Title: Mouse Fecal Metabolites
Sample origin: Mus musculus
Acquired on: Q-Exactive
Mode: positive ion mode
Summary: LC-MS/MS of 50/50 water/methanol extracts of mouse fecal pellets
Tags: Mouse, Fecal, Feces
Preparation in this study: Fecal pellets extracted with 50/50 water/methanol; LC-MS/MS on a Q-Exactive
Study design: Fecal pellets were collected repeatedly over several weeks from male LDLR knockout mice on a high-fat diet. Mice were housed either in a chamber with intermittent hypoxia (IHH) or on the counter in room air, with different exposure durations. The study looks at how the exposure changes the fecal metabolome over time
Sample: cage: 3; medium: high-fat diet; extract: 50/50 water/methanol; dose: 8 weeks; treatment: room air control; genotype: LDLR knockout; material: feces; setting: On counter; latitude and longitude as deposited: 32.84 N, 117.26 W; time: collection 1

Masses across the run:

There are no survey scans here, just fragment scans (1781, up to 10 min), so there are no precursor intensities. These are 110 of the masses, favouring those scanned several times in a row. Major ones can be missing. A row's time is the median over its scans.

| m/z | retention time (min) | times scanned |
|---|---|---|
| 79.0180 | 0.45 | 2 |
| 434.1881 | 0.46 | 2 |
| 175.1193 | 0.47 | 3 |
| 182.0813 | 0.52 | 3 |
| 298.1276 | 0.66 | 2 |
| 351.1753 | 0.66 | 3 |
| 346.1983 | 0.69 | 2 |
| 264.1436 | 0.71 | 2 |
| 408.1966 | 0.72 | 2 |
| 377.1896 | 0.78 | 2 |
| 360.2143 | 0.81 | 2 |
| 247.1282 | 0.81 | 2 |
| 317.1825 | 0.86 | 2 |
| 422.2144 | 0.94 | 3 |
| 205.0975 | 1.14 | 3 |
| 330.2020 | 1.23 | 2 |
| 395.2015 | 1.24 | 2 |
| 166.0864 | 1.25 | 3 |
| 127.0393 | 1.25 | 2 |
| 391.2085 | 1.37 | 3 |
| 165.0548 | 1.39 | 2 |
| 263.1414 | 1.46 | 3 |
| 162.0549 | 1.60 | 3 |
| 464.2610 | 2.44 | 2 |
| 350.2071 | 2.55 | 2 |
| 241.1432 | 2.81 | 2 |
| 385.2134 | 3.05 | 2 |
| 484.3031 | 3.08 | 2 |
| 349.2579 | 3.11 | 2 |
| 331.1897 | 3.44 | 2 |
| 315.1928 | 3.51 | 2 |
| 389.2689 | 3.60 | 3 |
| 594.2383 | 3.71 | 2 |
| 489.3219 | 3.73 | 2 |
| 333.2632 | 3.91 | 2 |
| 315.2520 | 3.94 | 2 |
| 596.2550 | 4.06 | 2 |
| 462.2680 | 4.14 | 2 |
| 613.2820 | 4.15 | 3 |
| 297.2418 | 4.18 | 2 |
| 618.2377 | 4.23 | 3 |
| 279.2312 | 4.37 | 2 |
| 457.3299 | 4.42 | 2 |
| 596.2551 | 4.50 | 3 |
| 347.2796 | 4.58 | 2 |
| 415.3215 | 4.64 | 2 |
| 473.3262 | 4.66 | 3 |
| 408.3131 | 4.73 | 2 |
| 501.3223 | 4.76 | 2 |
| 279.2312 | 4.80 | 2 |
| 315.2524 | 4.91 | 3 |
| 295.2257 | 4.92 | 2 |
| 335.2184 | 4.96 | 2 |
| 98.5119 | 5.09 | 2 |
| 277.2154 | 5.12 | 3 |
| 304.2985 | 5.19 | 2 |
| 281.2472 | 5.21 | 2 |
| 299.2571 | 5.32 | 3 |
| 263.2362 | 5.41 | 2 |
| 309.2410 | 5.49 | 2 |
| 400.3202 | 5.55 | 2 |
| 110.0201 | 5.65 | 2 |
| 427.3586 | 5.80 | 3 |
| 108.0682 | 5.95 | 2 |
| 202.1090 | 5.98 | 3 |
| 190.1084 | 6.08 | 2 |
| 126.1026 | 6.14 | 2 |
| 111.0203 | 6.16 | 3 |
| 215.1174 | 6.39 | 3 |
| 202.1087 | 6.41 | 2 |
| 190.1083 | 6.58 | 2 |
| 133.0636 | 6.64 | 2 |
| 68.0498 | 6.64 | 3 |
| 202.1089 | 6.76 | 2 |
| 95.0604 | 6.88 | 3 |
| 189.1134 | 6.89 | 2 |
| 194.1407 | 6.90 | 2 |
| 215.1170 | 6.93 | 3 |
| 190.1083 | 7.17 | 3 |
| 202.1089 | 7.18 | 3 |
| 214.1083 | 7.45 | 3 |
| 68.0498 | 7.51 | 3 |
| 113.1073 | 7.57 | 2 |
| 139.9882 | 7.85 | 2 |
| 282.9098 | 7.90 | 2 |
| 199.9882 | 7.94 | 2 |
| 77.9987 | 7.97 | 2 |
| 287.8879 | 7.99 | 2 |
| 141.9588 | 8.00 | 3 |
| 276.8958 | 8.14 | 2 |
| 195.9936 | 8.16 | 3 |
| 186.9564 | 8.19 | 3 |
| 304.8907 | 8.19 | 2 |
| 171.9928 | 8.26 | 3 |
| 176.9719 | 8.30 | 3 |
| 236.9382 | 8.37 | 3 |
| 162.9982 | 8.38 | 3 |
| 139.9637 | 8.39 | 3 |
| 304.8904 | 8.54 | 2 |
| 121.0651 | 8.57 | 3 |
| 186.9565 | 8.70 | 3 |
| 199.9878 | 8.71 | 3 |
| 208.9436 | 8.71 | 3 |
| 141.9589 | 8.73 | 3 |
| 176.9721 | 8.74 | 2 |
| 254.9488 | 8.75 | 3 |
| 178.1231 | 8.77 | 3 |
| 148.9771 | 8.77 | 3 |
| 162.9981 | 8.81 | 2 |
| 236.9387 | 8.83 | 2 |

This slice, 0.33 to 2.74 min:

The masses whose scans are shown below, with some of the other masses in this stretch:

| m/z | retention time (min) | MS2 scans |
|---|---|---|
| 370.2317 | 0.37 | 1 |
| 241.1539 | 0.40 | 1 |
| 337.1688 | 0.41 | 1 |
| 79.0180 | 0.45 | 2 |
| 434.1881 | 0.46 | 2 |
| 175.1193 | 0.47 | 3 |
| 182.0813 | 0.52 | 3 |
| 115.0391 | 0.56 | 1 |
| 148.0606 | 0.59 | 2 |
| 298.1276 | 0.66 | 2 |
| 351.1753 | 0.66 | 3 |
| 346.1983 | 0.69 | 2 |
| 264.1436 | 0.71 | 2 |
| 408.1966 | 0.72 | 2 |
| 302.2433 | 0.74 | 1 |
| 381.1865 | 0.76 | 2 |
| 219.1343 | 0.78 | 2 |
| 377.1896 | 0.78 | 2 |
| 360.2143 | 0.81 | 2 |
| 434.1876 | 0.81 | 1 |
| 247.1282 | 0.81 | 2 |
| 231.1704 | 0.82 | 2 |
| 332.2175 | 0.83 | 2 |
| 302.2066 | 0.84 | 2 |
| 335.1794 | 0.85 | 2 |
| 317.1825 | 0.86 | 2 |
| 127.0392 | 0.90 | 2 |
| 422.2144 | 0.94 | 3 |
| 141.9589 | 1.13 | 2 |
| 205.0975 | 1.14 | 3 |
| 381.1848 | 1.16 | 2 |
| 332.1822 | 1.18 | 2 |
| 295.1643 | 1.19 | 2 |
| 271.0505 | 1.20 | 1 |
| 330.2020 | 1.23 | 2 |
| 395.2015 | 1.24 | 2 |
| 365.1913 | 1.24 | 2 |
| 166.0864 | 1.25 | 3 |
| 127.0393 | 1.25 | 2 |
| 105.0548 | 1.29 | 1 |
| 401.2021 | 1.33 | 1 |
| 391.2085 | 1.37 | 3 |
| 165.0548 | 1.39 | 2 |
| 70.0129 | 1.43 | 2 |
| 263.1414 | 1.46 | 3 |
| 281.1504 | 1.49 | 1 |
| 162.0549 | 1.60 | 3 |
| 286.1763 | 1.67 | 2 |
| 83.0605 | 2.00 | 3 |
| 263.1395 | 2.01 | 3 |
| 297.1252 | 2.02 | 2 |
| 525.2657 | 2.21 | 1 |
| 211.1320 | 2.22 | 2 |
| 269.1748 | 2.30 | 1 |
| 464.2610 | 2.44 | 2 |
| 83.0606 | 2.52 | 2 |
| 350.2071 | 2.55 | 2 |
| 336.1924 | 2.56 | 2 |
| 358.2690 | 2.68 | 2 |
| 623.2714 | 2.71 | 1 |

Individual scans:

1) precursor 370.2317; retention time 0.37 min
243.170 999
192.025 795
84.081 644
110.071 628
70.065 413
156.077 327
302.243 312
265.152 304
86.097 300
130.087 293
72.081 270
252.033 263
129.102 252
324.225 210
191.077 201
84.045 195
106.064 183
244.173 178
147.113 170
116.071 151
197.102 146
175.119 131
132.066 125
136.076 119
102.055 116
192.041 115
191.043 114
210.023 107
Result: Neutral losses: CH2O2 to 324.225. Low-mass fragments fit 132.066 C5H10NO3+, 116.071 C5H10NO2+, 102.055 C4H8NO2+, 86.097 C5H12N+, 84.081 C5H10N+, 84.045 C4H6NO+, 72.081 C4H10N+, 70.065 C4H8N+. Often a marker: 86.097 (leucine or isoleucine immonium), 84.081 (lysine or pipecolate immonium), 84.045 (glutamate or glutamine fragment); isomers are possible.

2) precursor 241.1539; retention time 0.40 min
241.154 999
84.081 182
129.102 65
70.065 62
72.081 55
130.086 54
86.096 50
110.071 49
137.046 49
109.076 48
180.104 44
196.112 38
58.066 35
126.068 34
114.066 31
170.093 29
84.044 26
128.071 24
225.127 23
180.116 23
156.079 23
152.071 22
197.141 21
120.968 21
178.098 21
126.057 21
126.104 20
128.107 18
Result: Best ion formula, uncertain: C12H21N2O3+. The call may need more than this one scan.
Assigned peaks:
m/z 241.154 precursor
m/z 152.071 C8H10NO2+
m/z 130.086 C6H12NO2+
m/z 129.102 C6H13N2O+
m/z 128.107 C7H14NO+
m/z 128.071 C6H10NO2+
m/z 109.076 C6H9N2+
m/z 86.096 C5H12N+
m/z 84.081 C5H10N+
m/z 84.044 C4H6NO+
m/z 72.081 C4H10N+
m/z 70.065 C4H8N+
m/z 58.066 C3H8N+

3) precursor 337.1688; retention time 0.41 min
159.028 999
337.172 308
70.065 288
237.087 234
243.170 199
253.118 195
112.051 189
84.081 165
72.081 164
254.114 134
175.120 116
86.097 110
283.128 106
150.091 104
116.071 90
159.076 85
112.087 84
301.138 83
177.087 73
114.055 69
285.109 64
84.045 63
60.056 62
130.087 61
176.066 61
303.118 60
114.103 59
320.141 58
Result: Low-mass fragments fit 116.071 C5H10NO2+, 114.055 C5H8NO2+, 86.097 C5H12N+, 84.081 C5H10N+, 84.045 C4H6NO+, 72.081 C4H10N+, 70.065 C4H8N+. Often a marker: 84.081 (lysine or pipecolate immonium), 70.065 (proline immonium); isomers are possible.

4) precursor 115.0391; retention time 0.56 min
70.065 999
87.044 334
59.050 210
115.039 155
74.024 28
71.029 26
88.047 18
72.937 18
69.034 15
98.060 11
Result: Neutral losses: CO to 87.044. Low-mass fragments fit 87.044 C4H7O2+, 59.050 C3H7O+.

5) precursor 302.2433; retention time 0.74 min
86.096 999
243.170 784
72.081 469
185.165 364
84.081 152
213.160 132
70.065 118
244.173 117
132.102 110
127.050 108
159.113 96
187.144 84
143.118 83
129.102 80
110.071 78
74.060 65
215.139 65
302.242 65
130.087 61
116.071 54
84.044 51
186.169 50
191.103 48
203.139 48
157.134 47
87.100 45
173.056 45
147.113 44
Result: Tentative formulas, best first: C15H32N3O3+ 0.20. Neutral losses: C3H9N to 243.170. Low-mass fragments fit 116.071 C5H10NO2+, 86.096 C5H12N+, 84.081 C5H10N+, 84.044 C4H6NO+, 74.060 C3H8NO+, 72.081 C4H10N+, 70.065 C4H8N+. Often a marker: 86.096 (leucine or isoleucine immonium), 84.081 (lysine or pipecolate immonium); isomers are possible.

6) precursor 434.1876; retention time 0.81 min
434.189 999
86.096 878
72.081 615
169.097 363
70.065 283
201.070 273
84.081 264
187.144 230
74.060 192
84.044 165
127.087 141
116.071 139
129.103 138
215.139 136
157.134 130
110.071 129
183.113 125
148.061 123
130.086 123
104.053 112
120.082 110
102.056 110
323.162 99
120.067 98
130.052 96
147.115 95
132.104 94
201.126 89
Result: Low-mass fragments fit 116.071 C5H10NO2+, 102.056 C4H8NO2+, 86.096 C5H12N+, 84.081 C5H10N+, 84.044 C4H6NO+, 74.060 C3H8NO+, 72.081 C4H10N+, 70.065 C4H8N+. Often a marker: 86.096 (leucine or isoleucine immonium), 84.081 (lysine or pipecolate immonium), 84.044 (glutamate or glutamine fragment); isomers are possible.

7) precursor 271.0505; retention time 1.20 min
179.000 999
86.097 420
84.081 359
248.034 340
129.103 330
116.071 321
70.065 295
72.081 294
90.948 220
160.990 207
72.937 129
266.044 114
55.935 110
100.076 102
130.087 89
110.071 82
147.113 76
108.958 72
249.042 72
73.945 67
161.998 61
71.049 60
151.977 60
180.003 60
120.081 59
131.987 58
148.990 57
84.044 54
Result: Probably not a sample metabolite as such: iron adduct ion, FeC10H17NO4+.

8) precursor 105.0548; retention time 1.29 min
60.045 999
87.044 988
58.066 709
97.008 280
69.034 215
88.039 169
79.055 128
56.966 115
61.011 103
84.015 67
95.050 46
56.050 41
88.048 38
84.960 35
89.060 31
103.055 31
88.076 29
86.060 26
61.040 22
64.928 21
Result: Likely formula C4H8O3 ([M+H]+, ion C4H9O3+). Much of the strong signal is not assigned to this ion.

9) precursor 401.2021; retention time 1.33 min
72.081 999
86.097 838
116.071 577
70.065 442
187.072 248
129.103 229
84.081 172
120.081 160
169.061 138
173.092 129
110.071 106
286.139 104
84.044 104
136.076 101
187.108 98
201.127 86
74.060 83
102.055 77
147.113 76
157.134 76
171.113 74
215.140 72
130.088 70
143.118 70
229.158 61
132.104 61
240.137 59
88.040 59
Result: Likely formula C17H28N4O7 ([M+H]+, ion C17H29N4O7+).
Assigned peaks:
m/z 286.139 C12H20N3O5+
m/z 215.140 C10H19N2O3+
m/z 201.127 C14H17O+
m/z 187.108 C8H15N2O3+
m/z 187.072 C7H11N2O4+
m/z 173.092 C7H13N2O3+
m/z 171.113 C8H15N2O2+
m/z 169.061 C7H9N2O3+
m/z 157.134 C8H17N2O+
m/z 147.113 C6H15N2O2+
m/z 143.118 C7H15N2O+
m/z 136.076 C8H10NO+
m/z 129.103 C6H13N2O+
m/z 120.081 C8H10N+
m/z 116.071 C5H10NO2+
m/z 110.071 C5H8N3+
m/z 102.055 C4H8NO2+
m/z 88.040 C3H6NO2+
m/z 86.097 C5H12N+
m/z 84.081 C5H10N+
m/z 84.044 C4H6NO+
m/z 74.060 C3H8NO+
m/z 72.081 C4H10N+
m/z 70.065 C4H8N+
Chance of each structure for C17H28N4O7 [M+H]+:
CC(C)C(NC(=O)CNC(=O)C(N)CCC(=O)O)C(=O)N1CCCC1C(=O)O (in silico) 0.16
something else 0.84

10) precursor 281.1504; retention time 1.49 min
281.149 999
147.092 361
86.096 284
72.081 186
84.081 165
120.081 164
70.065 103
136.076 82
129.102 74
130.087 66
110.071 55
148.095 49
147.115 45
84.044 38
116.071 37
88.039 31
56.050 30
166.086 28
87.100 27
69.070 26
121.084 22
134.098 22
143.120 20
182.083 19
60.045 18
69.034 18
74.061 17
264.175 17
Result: Best ion formula, uncertain: C14H21N2O4+.
Assigned peaks:
m/z 281.149 precursor
m/z 166.086 C9H12NO2+
m/z 147.092 C9H11N2+
m/z 136.076 C8H10NO+
m/z 130.087 C6H12NO2+
m/z 129.102 C6H13N2O+
m/z 120.081 C8H10N+
m/z 116.071 C5H10NO2+
m/z 88.039 C3H6NO2+
m/z 86.096 C5H12N+
m/z 84.081 C5H10N+
m/z 84.044 C4H6NO+
m/z 74.061 C3H8NO+
m/z 72.081 C4H10N+
m/z 70.065 C4H8N+
m/z 69.070 C5H9+
m/z 69.034 C4H5O+
m/z 60.045 C2H6NO+
m/z 56.050 C3H6N+

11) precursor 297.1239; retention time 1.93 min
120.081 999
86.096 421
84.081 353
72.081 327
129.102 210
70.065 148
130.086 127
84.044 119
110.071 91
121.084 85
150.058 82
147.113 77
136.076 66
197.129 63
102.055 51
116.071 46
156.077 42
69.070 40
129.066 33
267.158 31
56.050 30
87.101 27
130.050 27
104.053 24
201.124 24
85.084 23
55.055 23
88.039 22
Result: Tentatively H-Phe-Met-OH, CSCCC(NC(=O)C(N)Cc1ccccc1)C(=O)O or a related isomer (C14H20N2O3S, [M+H]+). Likely class: Carboxylic acids and derivatives.
Assigned peaks:
m/z 197.129 C10H17N2O2+
m/z 150.058 C5H12NO2S+
m/z 147.113 C6H15N2O2+
m/z 136.076 C8H10NO+
m/z 130.086 C6H12NO2+
m/z 129.102 C6H13N2O+
m/z 120.081 C8H10N+
m/z 116.071 C5H10NO2+
m/z 102.055 C4H8NO2+
m/z 86.096 C5H12N+
m/z 84.081 C5H10N+
m/z 84.044 C4H6NO+
m/z 72.081 C4H10N+
m/z 70.065 C4H8N+
m/z 69.070 C5H9+

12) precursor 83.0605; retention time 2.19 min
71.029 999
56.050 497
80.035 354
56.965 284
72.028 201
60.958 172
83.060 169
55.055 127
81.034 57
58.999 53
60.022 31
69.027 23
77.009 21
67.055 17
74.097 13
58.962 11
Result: Composition C4H7N2+; not identified further. This scan alone may not settle the call. Much of the strong signal is not assigned to this ion.

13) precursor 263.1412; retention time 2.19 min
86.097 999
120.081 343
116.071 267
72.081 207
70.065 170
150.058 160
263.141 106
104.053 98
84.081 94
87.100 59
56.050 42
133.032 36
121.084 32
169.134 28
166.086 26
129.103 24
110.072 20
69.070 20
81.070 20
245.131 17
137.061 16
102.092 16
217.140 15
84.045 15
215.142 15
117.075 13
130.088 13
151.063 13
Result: Likely formula C11H22N2O3S ([M+H]+, ion C11H23N2O3S+). Likely class: Carboxylic acids and derivatives.
Assigned peaks:
m/z 263.141 precursor
m/z 150.058 C5H12NO2S+
m/z 120.081 C8H10N+
m/z 116.071 C5H10NO2+
m/z 104.053 C4H10NS+
m/z 86.097 C5H12N+
m/z 84.081 C5H10N+
m/z 72.081 C4H10N+
m/z 70.065 C4H8N+
m/z 56.050 C3H6N+
Chance of each structure for C11H22N2O3S [M+H]+:
Leu-met, CSCCC(NC(=O)C(N)CC(C)C)C(=O)O 0.17
H-Ile-Met-OH, CCC(C)C(N)C(=O)NC(CCSC)C(=O)O 0.07
something else 0.76

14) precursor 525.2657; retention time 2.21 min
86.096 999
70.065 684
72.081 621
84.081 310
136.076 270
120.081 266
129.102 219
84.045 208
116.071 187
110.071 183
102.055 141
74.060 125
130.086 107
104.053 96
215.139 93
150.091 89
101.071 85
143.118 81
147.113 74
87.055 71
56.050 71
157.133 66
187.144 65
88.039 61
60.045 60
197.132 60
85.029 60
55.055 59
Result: Best ion formula, uncertain: C28H37N4O6+. The call may need more than this one scan.
Assigned peaks:
m/z 215.139 C10H19N2O3+
m/z 197.132 C15H17+
m/z 187.144 C9H19N2O2+
m/z 157.133 C8H17N2O+
m/z 150.091 C9H12NO+
m/z 147.113 C6H15N2O2+
m/z 143.118 C7H15N2O+
m/z 136.076 C8H10NO+
m/z 130.086 C6H12NO2+
m/z 129.102 C6H13N2O+
m/z 120.081 C8H10N+
m/z 116.071 C5H10NO2+
m/z 110.071 C5H8N3+
m/z 102.055 C4H8NO2+
m/z 101.071 C4H9N2O+
m/z 88.039 C3H6NO2+
m/z 87.055 C3H7N2O+
m/z 86.096 C5H12N+
m/z 85.029 C4H5O2+
m/z 84.081 C5H10N+
m/z 84.045 C4H6NO+
m/z 74.060 C3H8NO+
m/z 72.081 C4H10N+
m/z 70.065 C4H8N+
m/z 60.045 C2H6NO+
m/z 56.050 C3H6N+
m/z 55.055 C4H7+

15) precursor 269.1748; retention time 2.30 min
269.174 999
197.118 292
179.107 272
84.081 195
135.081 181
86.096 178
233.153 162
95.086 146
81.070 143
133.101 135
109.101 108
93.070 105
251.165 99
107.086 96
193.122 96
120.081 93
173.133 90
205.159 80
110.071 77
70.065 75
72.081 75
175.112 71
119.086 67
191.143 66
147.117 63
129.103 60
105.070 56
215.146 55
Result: Neutral losses: H2O to 251.165, 2 H2O to 233.153, CH2O2 + H2O to 205.159. Low-mass fragments fit 133.101 C10H13+, 120.081 C8H10N+, 119.086 C9H11+, 109.101 C8H13+, 107.086 C8H11+, 105.070 C8H9+, 95.086 C7H11+, 93.070 C7H9+, 86.096 C5H12N+, 84.081 C5H10N+, 81.070 C6H9+, 72.081 C4H10N+, 70.065 C4H8N+. Often a marker: 120.081 (phenylalanine immonium), 86.096 (leucine or isoleucine immonium), 84.081 (lysine or pipecolate immonium); isomers are possible.

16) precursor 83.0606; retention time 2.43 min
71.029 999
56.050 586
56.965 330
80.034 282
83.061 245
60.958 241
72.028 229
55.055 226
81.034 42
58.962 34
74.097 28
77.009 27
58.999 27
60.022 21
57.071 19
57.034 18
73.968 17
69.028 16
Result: Composition C4H7N2+; not identified further. This scan alone may not settle the call. Much of the strong signal is not assigned to this ion.

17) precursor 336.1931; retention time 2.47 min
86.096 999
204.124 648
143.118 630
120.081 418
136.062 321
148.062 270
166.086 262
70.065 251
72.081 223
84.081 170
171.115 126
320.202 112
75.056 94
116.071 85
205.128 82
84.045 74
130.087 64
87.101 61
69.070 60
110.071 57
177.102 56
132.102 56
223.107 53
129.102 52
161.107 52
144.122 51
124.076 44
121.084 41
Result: Likely formula C17H25N3O4 ([M+H]+, ion C17H26N3O4+). This scan alone may not settle the call.
Assigned peaks:
m/z 223.107 C11H15N2O3+
m/z 204.124 C9H18NO4+
m/z 177.102 C10H13N2O+
m/z 166.086 C9H12NO2+
m/z 161.107 C10H13N2+
m/z 148.062 C5H10NO4+
m/z 143.118 C7H15N2O+
m/z 132.102 C6H14NO2+
m/z 130.087 C6H12NO2+
m/z 129.102 C6H13N2O+
m/z 124.076 C7H10NO+
m/z 120.081 C8H10N+
m/z 116.071 C5H10NO2+
m/z 110.071 C5H8N3+
m/z 86.096 C5H12N+
m/z 84.081 C5H10N+
m/z 84.045 C4H6NO+
m/z 75.056 C2H7N2O+
m/z 72.081 C4H10N+
m/z 70.065 C4H8N+
m/z 69.070 C5H9+
Chance of each structure for C17H25N3O4 [M+H]+:
Gly-Leu-Phe, CC(C)CC(NC(=O)CN)C(=O)NC(Cc1ccccc1)C(=O)O 0.07
Gly-Phe-Leu, CC(C)CC(NC(=O)C(Cc1ccccc1)NC(=O)CN)C(=O)O 0.03
something else 0.90

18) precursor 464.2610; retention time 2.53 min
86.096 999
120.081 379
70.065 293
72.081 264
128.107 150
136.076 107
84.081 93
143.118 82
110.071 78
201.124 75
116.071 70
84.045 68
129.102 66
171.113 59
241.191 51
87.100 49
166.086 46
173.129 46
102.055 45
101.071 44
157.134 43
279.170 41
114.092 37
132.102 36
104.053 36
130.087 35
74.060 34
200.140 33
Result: Low-mass fragments fit 120.081 C8H10N+, 116.071 C5H10NO2+, 86.096 C5H12N+, 84.081 C5H10N+, 84.045 C4H6NO+, 72.081 C4H10N+, 70.065 C4H8N+. Often a marker: 120.081 (phenylalanine immonium), 86.096 (leucine or isoleucine immonium), 70.065 (proline immonium); isomers are possible.

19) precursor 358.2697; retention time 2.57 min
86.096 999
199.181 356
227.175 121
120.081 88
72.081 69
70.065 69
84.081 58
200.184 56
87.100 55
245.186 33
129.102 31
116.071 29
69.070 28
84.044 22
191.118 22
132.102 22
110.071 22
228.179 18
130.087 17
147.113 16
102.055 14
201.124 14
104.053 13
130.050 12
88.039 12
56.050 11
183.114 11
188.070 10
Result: Likely formula C18H35N3O4 ([M+H]+, ion C18H36N3O4+).
Assigned peaks:
m/z 227.175 C12H23N2O2+
m/z 199.181 C11H23N2O+
m/z 120.081 C8H10N+
m/z 86.096 C5H12N+
m/z 84.081 C5H10N+
m/z 72.081 C4H10N+
m/z 70.065 C4H8N+
Chance of each structure for C18H35N3O4 [M+H]+:
Leu-leu-leu, CC(C)CC(N)C(=O)NC(CC(C)C)C(=O)NC(CC(C)C)C(=O)O 0.15
Ile-Ile-Ile, CCC(C)C(N)C(=O)NC(C(=O)NC(C(=O)O)C(C)CC)C(C)CC 0.04
something else 0.81

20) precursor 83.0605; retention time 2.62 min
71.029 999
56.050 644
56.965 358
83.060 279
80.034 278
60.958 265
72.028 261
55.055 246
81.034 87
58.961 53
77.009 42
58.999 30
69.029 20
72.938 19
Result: Composition C4H7N2+; not identified further. This scan alone may not settle the call. Much of the strong signal is not assigned to this ion.

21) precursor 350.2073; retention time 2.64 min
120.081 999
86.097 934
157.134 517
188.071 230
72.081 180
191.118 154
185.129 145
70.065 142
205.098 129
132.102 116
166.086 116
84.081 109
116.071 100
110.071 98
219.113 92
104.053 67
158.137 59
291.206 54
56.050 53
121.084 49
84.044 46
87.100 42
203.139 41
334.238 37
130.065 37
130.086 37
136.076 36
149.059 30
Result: Tentatively Ala-Leu-Phe, CC(C)CC(NC(=O)C(C)N)C(=O)NC(Cc1ccccc1)C(=O)O or a related isomer (C18H27N3O4, [M+H]+). Likely class: Polypeptides.
Assigned peaks:
m/z 291.206 C17H27N2O2+
m/z 219.113 C12H15N2O2+
m/z 205.098 C11H13N2O2+
m/z 203.139 C9H19N2O3+
m/z 191.118 C11H15N2O+
m/z 188.071 C11H10NO2+
m/z 185.129 C9H17N2O2+
m/z 166.086 C9H12NO2+
m/z 157.134 C8H17N2O+
m/z 132.102 C6H14NO2+
m/z 120.081 C8H10N+
m/z 116.071 C5H10NO2+
m/z 110.071 C5H8N3+
m/z 86.097 C5H12N+
m/z 84.081 C5H10N+
m/z 84.044 C4H6NO+
m/z 72.081 C4H10N+
m/z 70.065 C4H8N+
m/z 56.050 C3H6N+
Chance of each structure for C18H27N3O4 [M+H]+:
Ala-Leu-Phe, CC(C)CC(NC(=O)C(C)N)C(=O)NC(Cc1ccccc1)C(=O)O 0.40
Ala-Ile-Phe, CCC(C)C(NC(=O)C(C)N)C(=O)NC(Cc1ccccc1)C(=O)O 0.04
Ala-Phe-Leu, CC(C)CC(NC(=O)C(Cc1ccccc1)NC(=O)C(C)N)C(=O)O 0.03
something else 0.53

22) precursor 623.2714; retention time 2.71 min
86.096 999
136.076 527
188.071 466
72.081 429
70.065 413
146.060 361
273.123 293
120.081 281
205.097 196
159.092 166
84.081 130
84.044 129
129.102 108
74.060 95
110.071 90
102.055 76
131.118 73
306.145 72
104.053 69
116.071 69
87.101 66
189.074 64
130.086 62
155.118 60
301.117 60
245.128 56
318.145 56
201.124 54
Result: Best ion formula, uncertain: C32H39N4O9+.
Assigned peaks:
m/z 318.145 C16H20N3O4+
m/z 306.145 C15H20N3O4+
m/z 273.123 C15H17N2O3+
m/z 245.128 C14H17N2O2+
m/z 205.097 C11H13N2O2+
m/z 201.124 C9H17N2O3+
m/z 188.071 C11H10NO2+
m/z 159.092 C10H11N2+
m/z 155.118 C8H15N2O+
m/z 146.060 C9H8NO+
m/z 136.076 C8H10NO+
m/z 131.118 C6H15N2O+
m/z 130.086 C6H12NO2+
m/z 129.102 C6H13N2O+
m/z 120.081 C8H10N+
m/z 116.071 C5H10NO2+
m/z 110.071 C5H8N3+
m/z 102.055 C4H8NO2+
m/z 86.096 C5H12N+
m/z 84.081 C5H10N+
m/z 84.044 C4H6NO+
m/z 74.060 C3H8NO+
m/z 72.081 C4H10N+
m/z 70.065 C4H8N+

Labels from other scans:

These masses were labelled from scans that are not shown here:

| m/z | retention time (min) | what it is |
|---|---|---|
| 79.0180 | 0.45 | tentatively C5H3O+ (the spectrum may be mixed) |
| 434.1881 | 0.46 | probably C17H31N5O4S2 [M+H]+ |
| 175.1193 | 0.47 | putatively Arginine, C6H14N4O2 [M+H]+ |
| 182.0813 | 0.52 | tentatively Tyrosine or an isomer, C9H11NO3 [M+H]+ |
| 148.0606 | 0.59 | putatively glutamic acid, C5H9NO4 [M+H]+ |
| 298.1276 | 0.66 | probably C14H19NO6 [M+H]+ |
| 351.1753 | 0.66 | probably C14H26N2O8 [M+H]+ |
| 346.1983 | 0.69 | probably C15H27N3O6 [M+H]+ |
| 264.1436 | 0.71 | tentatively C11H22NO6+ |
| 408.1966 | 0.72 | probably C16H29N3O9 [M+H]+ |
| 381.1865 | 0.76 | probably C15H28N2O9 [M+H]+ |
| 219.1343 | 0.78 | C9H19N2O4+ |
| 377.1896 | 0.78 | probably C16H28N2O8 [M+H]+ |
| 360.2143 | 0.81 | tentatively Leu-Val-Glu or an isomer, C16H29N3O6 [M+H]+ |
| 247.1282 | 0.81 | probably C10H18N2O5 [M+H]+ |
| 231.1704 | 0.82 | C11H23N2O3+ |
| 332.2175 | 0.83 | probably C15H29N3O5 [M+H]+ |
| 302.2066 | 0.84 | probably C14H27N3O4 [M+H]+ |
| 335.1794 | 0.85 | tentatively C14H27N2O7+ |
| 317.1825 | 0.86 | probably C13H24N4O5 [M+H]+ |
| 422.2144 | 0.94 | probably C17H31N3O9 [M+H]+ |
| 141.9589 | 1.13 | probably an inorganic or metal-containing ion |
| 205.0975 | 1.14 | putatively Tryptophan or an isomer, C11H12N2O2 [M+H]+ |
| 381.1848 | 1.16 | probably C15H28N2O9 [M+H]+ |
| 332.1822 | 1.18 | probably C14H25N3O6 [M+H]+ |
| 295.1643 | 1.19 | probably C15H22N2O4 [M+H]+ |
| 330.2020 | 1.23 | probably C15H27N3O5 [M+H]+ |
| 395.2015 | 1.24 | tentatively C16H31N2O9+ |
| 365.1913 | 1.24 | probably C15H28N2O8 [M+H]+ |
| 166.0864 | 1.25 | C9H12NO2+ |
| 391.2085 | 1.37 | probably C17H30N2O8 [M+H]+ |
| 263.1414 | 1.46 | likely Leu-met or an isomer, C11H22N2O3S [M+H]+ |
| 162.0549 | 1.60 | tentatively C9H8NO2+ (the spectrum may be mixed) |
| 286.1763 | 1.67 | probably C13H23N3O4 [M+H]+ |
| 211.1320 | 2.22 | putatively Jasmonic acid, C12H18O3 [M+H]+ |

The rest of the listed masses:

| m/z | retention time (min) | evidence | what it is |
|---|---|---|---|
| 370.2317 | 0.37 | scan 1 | not assigned |
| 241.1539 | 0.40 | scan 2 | tentatively C12H21N2O3+ |
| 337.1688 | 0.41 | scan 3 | not assigned |
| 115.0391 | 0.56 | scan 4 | not assigned |
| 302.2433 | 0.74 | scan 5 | not assigned |
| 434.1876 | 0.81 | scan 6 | not assigned |
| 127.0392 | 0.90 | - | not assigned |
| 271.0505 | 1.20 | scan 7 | probably an iron adduct ion |
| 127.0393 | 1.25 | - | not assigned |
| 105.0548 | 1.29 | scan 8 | probably C4H8O3 [M+H]+ (the spectrum may be mixed) |
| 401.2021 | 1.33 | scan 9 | probably C17H28N4O7 [M+H]+ |
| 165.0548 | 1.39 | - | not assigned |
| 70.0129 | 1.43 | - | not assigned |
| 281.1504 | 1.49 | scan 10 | tentatively C14H21N2O4+ |
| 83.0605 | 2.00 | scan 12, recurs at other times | probably C4H7N2+ (the spectrum may be mixed) (perhaps background, or a peak's tail) |
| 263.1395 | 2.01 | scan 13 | probably C11H22N2O3S [M+H]+ |
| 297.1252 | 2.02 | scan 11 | tentatively H-Phe-Met-OH or an isomer, C14H20N2O3S [M+H]+ |
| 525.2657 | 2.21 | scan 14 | tentatively C28H37N4O6+ |
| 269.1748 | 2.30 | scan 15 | not assigned |
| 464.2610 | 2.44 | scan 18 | not assigned |
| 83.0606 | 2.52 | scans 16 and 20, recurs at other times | probably C4H7N2+ (the spectrum may be mixed) (perhaps background, or a peak's tail) |
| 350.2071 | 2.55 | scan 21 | tentatively Ala-Leu-Phe or an isomer, C18H27N3O4 [M+H]+ |
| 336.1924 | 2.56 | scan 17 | probably C17H25N3O4 [M+H]+ |
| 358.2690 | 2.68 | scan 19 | probably C18H35N3O4 [M+H]+ |
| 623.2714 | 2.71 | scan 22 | tentatively C32H39N4O9+ |